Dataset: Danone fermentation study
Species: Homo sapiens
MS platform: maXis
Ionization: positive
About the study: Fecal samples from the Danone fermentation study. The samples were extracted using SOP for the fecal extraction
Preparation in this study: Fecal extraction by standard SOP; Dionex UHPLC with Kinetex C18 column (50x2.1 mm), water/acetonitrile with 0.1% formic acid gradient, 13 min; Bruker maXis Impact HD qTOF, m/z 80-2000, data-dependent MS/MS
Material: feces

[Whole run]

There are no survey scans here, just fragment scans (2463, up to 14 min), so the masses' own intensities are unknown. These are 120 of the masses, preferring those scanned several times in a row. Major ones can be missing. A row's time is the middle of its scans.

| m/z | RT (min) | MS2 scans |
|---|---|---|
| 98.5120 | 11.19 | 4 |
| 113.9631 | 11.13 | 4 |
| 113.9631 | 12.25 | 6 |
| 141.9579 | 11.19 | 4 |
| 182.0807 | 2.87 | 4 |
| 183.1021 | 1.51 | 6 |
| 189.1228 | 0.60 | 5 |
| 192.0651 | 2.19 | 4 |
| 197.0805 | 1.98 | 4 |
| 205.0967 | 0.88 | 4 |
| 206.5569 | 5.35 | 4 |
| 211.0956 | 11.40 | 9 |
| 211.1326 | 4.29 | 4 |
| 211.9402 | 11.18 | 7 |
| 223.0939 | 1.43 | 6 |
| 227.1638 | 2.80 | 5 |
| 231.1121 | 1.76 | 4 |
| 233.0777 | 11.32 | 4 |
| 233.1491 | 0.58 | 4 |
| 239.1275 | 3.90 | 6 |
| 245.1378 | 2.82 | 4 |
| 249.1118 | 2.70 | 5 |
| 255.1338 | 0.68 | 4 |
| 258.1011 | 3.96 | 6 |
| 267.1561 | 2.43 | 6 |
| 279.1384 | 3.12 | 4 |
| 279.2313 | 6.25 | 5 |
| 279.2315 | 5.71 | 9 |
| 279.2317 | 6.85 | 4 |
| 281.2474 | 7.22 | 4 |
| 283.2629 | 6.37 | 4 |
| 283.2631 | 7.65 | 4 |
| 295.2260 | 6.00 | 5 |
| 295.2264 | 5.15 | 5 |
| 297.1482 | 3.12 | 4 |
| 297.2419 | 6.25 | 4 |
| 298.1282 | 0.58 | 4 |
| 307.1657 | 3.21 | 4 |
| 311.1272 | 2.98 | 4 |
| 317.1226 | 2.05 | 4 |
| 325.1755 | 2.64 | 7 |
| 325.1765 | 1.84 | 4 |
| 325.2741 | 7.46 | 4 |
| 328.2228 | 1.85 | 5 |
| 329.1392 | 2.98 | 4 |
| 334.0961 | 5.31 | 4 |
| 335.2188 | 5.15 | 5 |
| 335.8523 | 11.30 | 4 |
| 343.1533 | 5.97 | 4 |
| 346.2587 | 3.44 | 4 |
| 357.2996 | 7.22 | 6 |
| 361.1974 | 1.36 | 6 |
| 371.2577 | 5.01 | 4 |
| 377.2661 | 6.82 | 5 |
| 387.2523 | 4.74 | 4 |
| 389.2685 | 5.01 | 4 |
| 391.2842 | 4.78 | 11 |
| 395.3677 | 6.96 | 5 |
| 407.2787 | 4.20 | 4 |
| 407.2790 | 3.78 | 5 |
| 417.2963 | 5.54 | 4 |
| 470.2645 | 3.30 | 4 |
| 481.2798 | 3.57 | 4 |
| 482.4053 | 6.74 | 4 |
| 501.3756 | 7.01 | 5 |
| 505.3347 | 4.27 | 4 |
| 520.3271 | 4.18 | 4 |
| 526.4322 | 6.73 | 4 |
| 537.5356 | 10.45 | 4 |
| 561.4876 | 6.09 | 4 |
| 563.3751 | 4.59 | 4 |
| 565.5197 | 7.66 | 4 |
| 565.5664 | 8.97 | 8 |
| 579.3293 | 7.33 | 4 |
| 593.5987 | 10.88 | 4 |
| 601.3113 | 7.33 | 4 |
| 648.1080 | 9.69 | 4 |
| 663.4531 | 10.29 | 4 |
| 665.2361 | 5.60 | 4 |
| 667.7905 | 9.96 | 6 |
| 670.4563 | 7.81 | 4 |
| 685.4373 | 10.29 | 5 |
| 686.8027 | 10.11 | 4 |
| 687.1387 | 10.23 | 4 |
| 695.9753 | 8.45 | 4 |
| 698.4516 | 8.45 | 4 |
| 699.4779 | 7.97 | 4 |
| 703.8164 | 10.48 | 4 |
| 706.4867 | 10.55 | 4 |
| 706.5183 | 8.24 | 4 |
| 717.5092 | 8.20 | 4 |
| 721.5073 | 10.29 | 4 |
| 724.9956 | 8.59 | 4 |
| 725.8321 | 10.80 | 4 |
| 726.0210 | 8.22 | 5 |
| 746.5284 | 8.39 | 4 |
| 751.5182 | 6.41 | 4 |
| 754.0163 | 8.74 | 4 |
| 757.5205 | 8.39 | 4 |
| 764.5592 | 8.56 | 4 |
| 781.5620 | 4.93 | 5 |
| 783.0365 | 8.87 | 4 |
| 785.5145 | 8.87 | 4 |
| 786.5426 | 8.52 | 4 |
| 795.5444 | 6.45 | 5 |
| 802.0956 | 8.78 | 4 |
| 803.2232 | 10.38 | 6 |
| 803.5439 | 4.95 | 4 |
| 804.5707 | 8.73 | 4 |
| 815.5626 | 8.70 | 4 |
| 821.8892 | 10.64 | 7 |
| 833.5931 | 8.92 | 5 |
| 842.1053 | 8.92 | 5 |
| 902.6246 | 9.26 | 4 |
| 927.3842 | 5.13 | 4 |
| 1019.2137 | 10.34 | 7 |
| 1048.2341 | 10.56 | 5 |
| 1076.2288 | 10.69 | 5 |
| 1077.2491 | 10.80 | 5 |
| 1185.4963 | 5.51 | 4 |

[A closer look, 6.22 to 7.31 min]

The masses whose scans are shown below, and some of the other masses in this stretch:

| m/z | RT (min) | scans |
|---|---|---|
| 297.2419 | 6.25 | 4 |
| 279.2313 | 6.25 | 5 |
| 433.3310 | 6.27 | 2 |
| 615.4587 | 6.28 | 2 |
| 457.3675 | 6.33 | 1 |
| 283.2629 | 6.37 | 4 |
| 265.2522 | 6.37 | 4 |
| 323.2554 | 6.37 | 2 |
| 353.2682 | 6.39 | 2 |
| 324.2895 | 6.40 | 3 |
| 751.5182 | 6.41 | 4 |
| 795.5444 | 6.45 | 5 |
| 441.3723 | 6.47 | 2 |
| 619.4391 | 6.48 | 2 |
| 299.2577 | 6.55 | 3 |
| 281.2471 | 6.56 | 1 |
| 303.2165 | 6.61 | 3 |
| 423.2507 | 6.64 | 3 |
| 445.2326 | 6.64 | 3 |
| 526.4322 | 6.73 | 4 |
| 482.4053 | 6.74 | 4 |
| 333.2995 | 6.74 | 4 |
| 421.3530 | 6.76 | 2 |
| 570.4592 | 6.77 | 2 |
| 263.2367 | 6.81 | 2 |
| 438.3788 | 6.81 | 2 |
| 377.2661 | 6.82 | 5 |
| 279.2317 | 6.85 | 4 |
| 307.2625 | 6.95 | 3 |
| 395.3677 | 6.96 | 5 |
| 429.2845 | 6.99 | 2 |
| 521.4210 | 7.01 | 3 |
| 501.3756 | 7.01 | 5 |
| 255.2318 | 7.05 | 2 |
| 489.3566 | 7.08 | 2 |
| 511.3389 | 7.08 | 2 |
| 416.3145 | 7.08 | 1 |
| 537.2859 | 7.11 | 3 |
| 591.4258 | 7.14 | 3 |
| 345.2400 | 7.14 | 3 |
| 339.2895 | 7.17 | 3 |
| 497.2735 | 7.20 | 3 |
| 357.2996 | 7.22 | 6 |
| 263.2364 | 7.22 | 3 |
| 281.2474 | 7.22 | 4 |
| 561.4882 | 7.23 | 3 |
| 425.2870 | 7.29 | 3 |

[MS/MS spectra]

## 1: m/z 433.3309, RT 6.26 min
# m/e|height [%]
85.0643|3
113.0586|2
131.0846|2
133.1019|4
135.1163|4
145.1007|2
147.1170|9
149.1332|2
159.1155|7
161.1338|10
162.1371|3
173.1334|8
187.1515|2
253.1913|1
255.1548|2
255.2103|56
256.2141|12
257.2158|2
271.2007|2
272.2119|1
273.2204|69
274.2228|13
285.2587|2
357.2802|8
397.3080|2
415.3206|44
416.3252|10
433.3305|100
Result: Ion formula C27H45O4+; adduct and structure open. Confidence 1.00.
Fragment ions:
- 85.0643 C5H9O+
- 135.1163 C10H15+
- 147.1170 C11H15+
- 159.1155 C12H15+
- 255.2103 C19H27+
- 273.2204 C19H29O+
- 415.3206 C27H43O3+
- 433.3305 precursor

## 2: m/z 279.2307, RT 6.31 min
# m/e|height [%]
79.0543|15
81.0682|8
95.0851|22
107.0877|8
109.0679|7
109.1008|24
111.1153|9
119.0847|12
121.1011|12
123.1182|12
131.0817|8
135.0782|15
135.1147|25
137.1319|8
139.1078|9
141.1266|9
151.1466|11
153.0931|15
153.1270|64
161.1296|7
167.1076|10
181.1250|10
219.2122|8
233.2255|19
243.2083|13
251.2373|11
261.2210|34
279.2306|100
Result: Ion formula C18H31O2+; adduct and structure open. Confidence 1.00.
Fragment ions:
- 79.0543 C6H7+
- 95.0851 C7H11+
- 109.1008 C8H13+
- 119.0847 C9H11+
- 121.1011 C9H13+
- 137.1319 C10H17+
- 141.1266 C9H17O+
- 153.1270 C10H17O+
- 233.2255 C17H29+
- 251.2373 C17H31O+
- 261.2210 C18H29O+
- 279.2306 precursor

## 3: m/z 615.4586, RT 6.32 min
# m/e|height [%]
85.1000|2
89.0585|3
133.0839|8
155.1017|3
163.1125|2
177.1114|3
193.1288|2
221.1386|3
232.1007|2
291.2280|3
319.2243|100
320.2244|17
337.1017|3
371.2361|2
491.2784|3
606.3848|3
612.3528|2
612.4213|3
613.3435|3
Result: Tentative composition C36H64NaO6+. This scan alone may not settle the call. Confidence 0.84.

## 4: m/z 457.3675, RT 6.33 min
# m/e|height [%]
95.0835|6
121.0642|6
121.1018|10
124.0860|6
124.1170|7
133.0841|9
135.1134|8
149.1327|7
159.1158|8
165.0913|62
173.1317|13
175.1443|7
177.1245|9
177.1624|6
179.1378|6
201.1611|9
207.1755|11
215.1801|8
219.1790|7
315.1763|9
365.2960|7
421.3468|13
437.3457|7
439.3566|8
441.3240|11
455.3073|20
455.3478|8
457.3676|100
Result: Ion formula C30H49O3+; adduct and structure open.

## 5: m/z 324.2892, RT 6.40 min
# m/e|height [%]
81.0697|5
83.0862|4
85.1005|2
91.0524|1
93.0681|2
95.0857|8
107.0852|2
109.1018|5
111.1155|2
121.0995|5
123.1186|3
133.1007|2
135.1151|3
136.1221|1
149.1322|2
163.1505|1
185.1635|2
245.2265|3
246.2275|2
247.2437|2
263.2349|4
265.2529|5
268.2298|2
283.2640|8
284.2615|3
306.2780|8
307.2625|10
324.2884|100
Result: Ion formula C20H38NO2+; adduct and structure open. Confidence 1.00.
Fragment ions:
- 81.0697 C6H9+
- 83.0862 C6H11+
- 85.1005 C6H13+
- 95.0857 C7H11+
- 107.0852 C8H11+
- 109.1018 C8H13+
- 111.1155 C8H15+
- 133.1007 C10H13+
- 149.1322 C11H17+
- 245.2265 C18H29+
- 263.2349 C18H31O+
- 265.2529 C18H33O+
- 306.2780 C20H36NO+
- 307.2625 C20H35O2+
- 324.2884 precursor

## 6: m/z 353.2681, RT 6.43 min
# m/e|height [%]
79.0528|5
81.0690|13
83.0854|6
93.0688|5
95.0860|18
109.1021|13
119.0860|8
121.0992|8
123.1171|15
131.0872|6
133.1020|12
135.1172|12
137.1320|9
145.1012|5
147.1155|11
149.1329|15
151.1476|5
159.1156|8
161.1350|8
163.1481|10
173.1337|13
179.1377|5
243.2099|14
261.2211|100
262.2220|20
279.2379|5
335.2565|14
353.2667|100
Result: C21H37O4+; most likely C21H36O4 as [M+H]+. No structure assigned. Confidence 0.98. Likely class: Fatty Acyls.
Fragment ions:
- 81.0690 C6H9+
- 83.0854 C6H11+
- 93.0688 C7H9+
- 95.0860 C7H11+
- 119.0860 C9H11+
- 123.1171 C9H15+
- 135.1172 C10H15+
- 137.1320 C10H17+
- 145.1012 C11H13+
- 147.1155 C11H15+
- 149.1329 C11H17+
- 151.1476 C11H19+
- 159.1156 C12H15+
- 163.1481 C12H19+
- 243.2099 C18H27+
- 261.2211 C18H29O+
- 335.2565 C21H35O3+
- 353.2667 precursor

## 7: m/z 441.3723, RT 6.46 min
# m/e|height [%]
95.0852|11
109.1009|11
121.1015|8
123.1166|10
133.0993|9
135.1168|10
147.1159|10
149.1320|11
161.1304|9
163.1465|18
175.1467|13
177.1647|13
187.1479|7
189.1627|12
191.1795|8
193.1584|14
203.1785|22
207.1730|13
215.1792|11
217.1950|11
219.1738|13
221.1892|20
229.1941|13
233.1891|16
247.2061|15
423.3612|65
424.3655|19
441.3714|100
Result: Ion formula C30H49O2+; adduct and structure open. Confidence 1.00. Likely class: Prenol lipids.
Fragment ions:
- 95.0852 C7H11+
- 109.1009 C8H13+
- 121.1015 C9H13+
- 123.1166 C9H15+
- 135.1168 C10H15+
- 147.1159 C11H15+
- 149.1320 C11H17+
- 175.1467 C13H19+
- 187.1479 C14H19+
- 189.1627 C14H21+
- 191.1795 C14H23+
- 193.1584 C13H21O+
- 203.1785 C15H23+
- 207.1730 C14H23O+
- 215.1792 C16H23+
- 217.1950 C16H25+
- 219.1738 C15H23O+
- 221.1892 C15H25O+
- 229.1941 C17H25+
- 233.1891 C16H25O+
- 247.2061 C17H27O+
- 423.3612 C30H47O+
- 441.3714 precursor

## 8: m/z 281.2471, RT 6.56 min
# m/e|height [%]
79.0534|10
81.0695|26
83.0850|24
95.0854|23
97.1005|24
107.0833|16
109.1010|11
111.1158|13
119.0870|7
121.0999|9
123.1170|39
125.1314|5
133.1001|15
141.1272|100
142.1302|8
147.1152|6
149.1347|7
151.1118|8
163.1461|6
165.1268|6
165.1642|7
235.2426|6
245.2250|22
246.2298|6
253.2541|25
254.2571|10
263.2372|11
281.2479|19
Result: Ion formula C18H33O2+; adduct and structure open. Confidence 1.00.
Fragment ions:
- 79.0534 C6H7+
- 81.0695 C6H9+
- 83.0850 C6H11+
- 95.0854 C7H11+
- 97.1005 C7H13+
- 109.1010 C8H13+
- 111.1158 C8H15+
- 121.0999 C9H13+
- 123.1170 C9H15+
- 125.1314 C9H17+
- 133.1001 C10H13+
- 141.1272 C9H17O+
- 151.1118 C10H15O+
- 165.1268 C11H17O+
- 165.1642 C12H21+
- 245.2250 C18H29+
- 263.2372 C18H31O+
- 281.2479 precursor

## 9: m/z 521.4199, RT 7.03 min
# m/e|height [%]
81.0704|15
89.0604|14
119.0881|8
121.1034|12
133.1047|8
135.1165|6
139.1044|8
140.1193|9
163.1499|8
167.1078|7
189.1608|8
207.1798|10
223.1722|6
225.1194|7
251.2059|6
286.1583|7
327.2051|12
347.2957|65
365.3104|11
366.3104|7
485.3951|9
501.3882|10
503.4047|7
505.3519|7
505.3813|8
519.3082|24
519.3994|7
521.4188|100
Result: Tentative composition C32H57O5+.

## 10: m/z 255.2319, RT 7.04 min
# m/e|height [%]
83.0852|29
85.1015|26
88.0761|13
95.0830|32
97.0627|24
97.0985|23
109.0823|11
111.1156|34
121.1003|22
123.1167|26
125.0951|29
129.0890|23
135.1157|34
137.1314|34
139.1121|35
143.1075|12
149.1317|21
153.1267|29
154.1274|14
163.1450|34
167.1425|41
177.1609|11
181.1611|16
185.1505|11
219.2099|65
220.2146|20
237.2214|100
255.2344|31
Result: Ion formula C16H31O2+; adduct and structure open. Confidence 1.00.
Fragment ions:
- 83.0852 C6H11+
- 85.1015 C6H13+
- 111.1156 C8H15+
- 121.1003 C9H13+
- 123.1167 C9H15+
- 125.0951 C8H13O+
- 135.1157 C10H15+
- 137.1314 C10H17+
- 139.1121 C9H15O+
- 153.1267 C10H17O+
- 167.1425 C11H19O+
- 219.2099 C16H27+
- 237.2214 C16H29O+

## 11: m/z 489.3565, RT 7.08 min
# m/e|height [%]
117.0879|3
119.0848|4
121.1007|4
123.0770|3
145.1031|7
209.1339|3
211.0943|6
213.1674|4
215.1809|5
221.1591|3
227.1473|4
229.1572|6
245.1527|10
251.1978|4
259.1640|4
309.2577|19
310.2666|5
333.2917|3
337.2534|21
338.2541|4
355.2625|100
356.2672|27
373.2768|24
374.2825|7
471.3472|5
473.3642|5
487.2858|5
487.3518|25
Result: Tentative composition C30H49O5+. Another ion of the same compound would help confirm this. Confidence 0.67.
Fragment ions:
- 119.0848 C9H11+
- 121.1007 C9H13+
- 229.1572 C16H21O+
- 245.1527 C16H21O2+
- 309.2577 C23H33+
- 355.2625 C24H35O2+
- 471.3472 C30H47O4+

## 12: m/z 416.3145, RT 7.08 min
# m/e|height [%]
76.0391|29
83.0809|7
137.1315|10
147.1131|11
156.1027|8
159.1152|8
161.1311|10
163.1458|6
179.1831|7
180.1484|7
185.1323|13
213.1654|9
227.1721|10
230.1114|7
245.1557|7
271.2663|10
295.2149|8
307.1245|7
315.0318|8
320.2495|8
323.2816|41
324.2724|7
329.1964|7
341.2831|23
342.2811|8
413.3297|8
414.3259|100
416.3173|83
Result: Mass differences fit C2H5NO2 to 341.2831. Fragments with one fitting formula: 137.1315 C10H17+, 76.0391 C2H6NO2+. No confident formula. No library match.

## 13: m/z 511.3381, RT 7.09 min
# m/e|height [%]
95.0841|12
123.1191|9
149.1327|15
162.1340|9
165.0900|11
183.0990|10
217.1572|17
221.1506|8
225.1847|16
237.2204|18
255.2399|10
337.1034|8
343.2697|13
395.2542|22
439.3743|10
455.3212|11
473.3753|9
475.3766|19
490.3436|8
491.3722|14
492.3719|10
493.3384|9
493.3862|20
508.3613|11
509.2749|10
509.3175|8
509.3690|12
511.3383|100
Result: Ion formula C30H48NaO5+; adduct and structure open. Another ion of the same compound would help confirm this.

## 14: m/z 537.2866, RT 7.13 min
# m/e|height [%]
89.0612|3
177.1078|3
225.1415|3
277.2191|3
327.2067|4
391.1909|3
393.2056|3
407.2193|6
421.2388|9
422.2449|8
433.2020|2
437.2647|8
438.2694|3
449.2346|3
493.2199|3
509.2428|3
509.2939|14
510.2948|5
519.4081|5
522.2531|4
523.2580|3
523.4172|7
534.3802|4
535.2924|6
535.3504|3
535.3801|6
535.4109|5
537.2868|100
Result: Tentative composition C33H37N4O3+. This scan alone may not settle the call.

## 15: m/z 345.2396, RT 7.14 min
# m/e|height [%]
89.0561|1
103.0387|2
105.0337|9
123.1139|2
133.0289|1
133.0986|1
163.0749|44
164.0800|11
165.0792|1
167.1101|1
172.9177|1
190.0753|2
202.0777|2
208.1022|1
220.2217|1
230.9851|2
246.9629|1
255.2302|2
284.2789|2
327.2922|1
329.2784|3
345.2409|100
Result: Tentative composition C20H34NaO3+. This scan alone may not settle the call. Confidence 0.84.
Fragment ions:
- 105.0337 C7H5O+
- 163.0749 C10H11O2+
- 255.2302 C16H31O2+
- 345.2409 precursor

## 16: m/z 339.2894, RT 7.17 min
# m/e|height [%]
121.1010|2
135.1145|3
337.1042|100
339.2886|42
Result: Tentative composition C21H39O3+. This scan alone may not settle the call. Much of the strong signal is not assigned to this ion.

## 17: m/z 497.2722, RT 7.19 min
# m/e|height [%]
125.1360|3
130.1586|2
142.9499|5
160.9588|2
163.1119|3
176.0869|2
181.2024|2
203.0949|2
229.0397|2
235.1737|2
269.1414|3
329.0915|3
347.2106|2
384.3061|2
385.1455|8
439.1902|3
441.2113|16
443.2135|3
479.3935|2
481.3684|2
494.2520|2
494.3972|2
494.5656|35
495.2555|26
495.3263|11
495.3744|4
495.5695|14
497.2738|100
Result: Fragments with one fitting formula: 163.1119 C11H15O+, 130.1586 C8H20N+. No confident formula. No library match.

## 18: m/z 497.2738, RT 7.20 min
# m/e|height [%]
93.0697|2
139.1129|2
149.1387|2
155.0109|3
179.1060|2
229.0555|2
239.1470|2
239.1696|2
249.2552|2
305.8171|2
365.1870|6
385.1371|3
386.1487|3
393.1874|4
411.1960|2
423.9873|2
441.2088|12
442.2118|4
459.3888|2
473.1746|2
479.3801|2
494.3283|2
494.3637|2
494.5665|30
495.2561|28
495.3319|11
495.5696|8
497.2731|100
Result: Mass differences fit C4H8 to 441.2088. Fragments with one fitting formula: 149.1387 C5H17N4O+, 93.0697 C7H9+. No confident formula. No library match.

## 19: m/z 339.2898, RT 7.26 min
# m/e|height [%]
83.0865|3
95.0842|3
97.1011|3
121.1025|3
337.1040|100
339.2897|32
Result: Tentative composition C21H39O3+. This scan alone may not settle the call. Much of the strong signal is not assigned to this ion.

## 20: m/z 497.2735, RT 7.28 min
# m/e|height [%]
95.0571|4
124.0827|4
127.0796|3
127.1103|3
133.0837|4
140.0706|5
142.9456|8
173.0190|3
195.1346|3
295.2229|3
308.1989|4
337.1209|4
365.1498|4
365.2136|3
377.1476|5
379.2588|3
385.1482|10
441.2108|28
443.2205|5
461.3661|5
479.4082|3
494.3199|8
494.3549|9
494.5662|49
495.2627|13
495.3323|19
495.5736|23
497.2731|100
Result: Mass differences fit C4H8 to 441.2108. Fragments with one fitting formula: 140.0706 C7H10NO2+. No confident formula. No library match.

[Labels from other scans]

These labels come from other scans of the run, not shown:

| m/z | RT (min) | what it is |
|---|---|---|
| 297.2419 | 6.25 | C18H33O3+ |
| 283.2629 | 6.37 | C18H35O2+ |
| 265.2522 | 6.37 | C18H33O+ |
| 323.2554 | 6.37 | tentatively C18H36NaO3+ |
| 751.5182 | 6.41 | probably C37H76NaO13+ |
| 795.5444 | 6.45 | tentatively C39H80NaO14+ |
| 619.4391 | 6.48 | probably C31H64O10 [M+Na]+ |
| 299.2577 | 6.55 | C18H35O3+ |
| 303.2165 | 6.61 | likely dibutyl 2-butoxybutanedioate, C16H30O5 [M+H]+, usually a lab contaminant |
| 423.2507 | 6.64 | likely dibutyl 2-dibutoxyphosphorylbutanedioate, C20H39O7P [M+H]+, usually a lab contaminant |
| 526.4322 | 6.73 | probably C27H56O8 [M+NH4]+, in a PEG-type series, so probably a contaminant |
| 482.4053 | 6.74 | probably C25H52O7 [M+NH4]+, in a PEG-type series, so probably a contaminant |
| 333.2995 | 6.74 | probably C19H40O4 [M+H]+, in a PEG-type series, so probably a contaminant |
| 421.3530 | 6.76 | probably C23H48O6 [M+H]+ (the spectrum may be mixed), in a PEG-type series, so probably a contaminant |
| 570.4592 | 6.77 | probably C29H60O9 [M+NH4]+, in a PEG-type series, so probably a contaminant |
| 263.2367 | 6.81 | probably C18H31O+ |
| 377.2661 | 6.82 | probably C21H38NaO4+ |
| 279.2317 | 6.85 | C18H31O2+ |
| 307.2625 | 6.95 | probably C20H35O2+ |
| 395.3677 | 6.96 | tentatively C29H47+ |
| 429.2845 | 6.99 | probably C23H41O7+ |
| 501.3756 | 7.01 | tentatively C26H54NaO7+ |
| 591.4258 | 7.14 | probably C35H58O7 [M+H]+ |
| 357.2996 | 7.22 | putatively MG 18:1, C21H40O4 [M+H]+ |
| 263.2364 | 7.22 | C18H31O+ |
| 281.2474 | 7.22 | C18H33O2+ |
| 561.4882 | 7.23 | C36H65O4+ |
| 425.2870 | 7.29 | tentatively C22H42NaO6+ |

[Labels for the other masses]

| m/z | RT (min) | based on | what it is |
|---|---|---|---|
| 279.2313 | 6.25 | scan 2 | C18H31O2+ |
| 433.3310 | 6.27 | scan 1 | C27H45O4+ |
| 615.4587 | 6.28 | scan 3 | tentatively C36H64NaO6+ |
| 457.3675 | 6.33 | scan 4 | probably C30H49O3+ |
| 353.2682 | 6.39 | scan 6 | probably C21H36O4 [M+H]+ |
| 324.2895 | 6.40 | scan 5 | C20H38NO2+ |
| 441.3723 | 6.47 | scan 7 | C30H49O2+ |
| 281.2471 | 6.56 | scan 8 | C18H33O2+ |
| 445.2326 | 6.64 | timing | probably [M+Na]+ of the molecule that gives 423.2507 (likely dibutyl 2-dibutoxyphosphorylbutanedioate), usually a lab contaminant |
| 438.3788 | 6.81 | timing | probably [M+NH4]+ of the molecule that gives 421.3530 (C23H48O6), in a PEG-type series, so probably a contaminant |
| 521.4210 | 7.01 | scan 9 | tentatively C32H57O5+ |
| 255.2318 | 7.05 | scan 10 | C16H31O2+ |
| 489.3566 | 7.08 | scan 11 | tentatively C30H49O5+ |
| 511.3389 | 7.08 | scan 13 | probably C30H48NaO5+ |
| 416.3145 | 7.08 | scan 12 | no label |
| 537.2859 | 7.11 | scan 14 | tentatively C33H37N4O3+ |
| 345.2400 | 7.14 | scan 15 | tentatively C20H34NaO3+ |
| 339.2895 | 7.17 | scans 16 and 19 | tentatively C21H39O3+ (the spectrum may be mixed) |
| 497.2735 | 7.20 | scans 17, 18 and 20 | no label |

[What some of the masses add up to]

- At 6.64 min, 2 masses probably come from one molecule, likely dibutyl 2-dibutoxyphosphorylbutanedioate (C20H39O7P), usually a lab contaminant: 423.2507 [M+H]+ and 445.2326 [M+Na]+.
- At 6.76 min, 2 masses probably come from one molecule, C23H48O6, in a PEG-type series, so probably a contaminant: 421.3530 [M+H]+ and 438.3788 [M+NH4]+.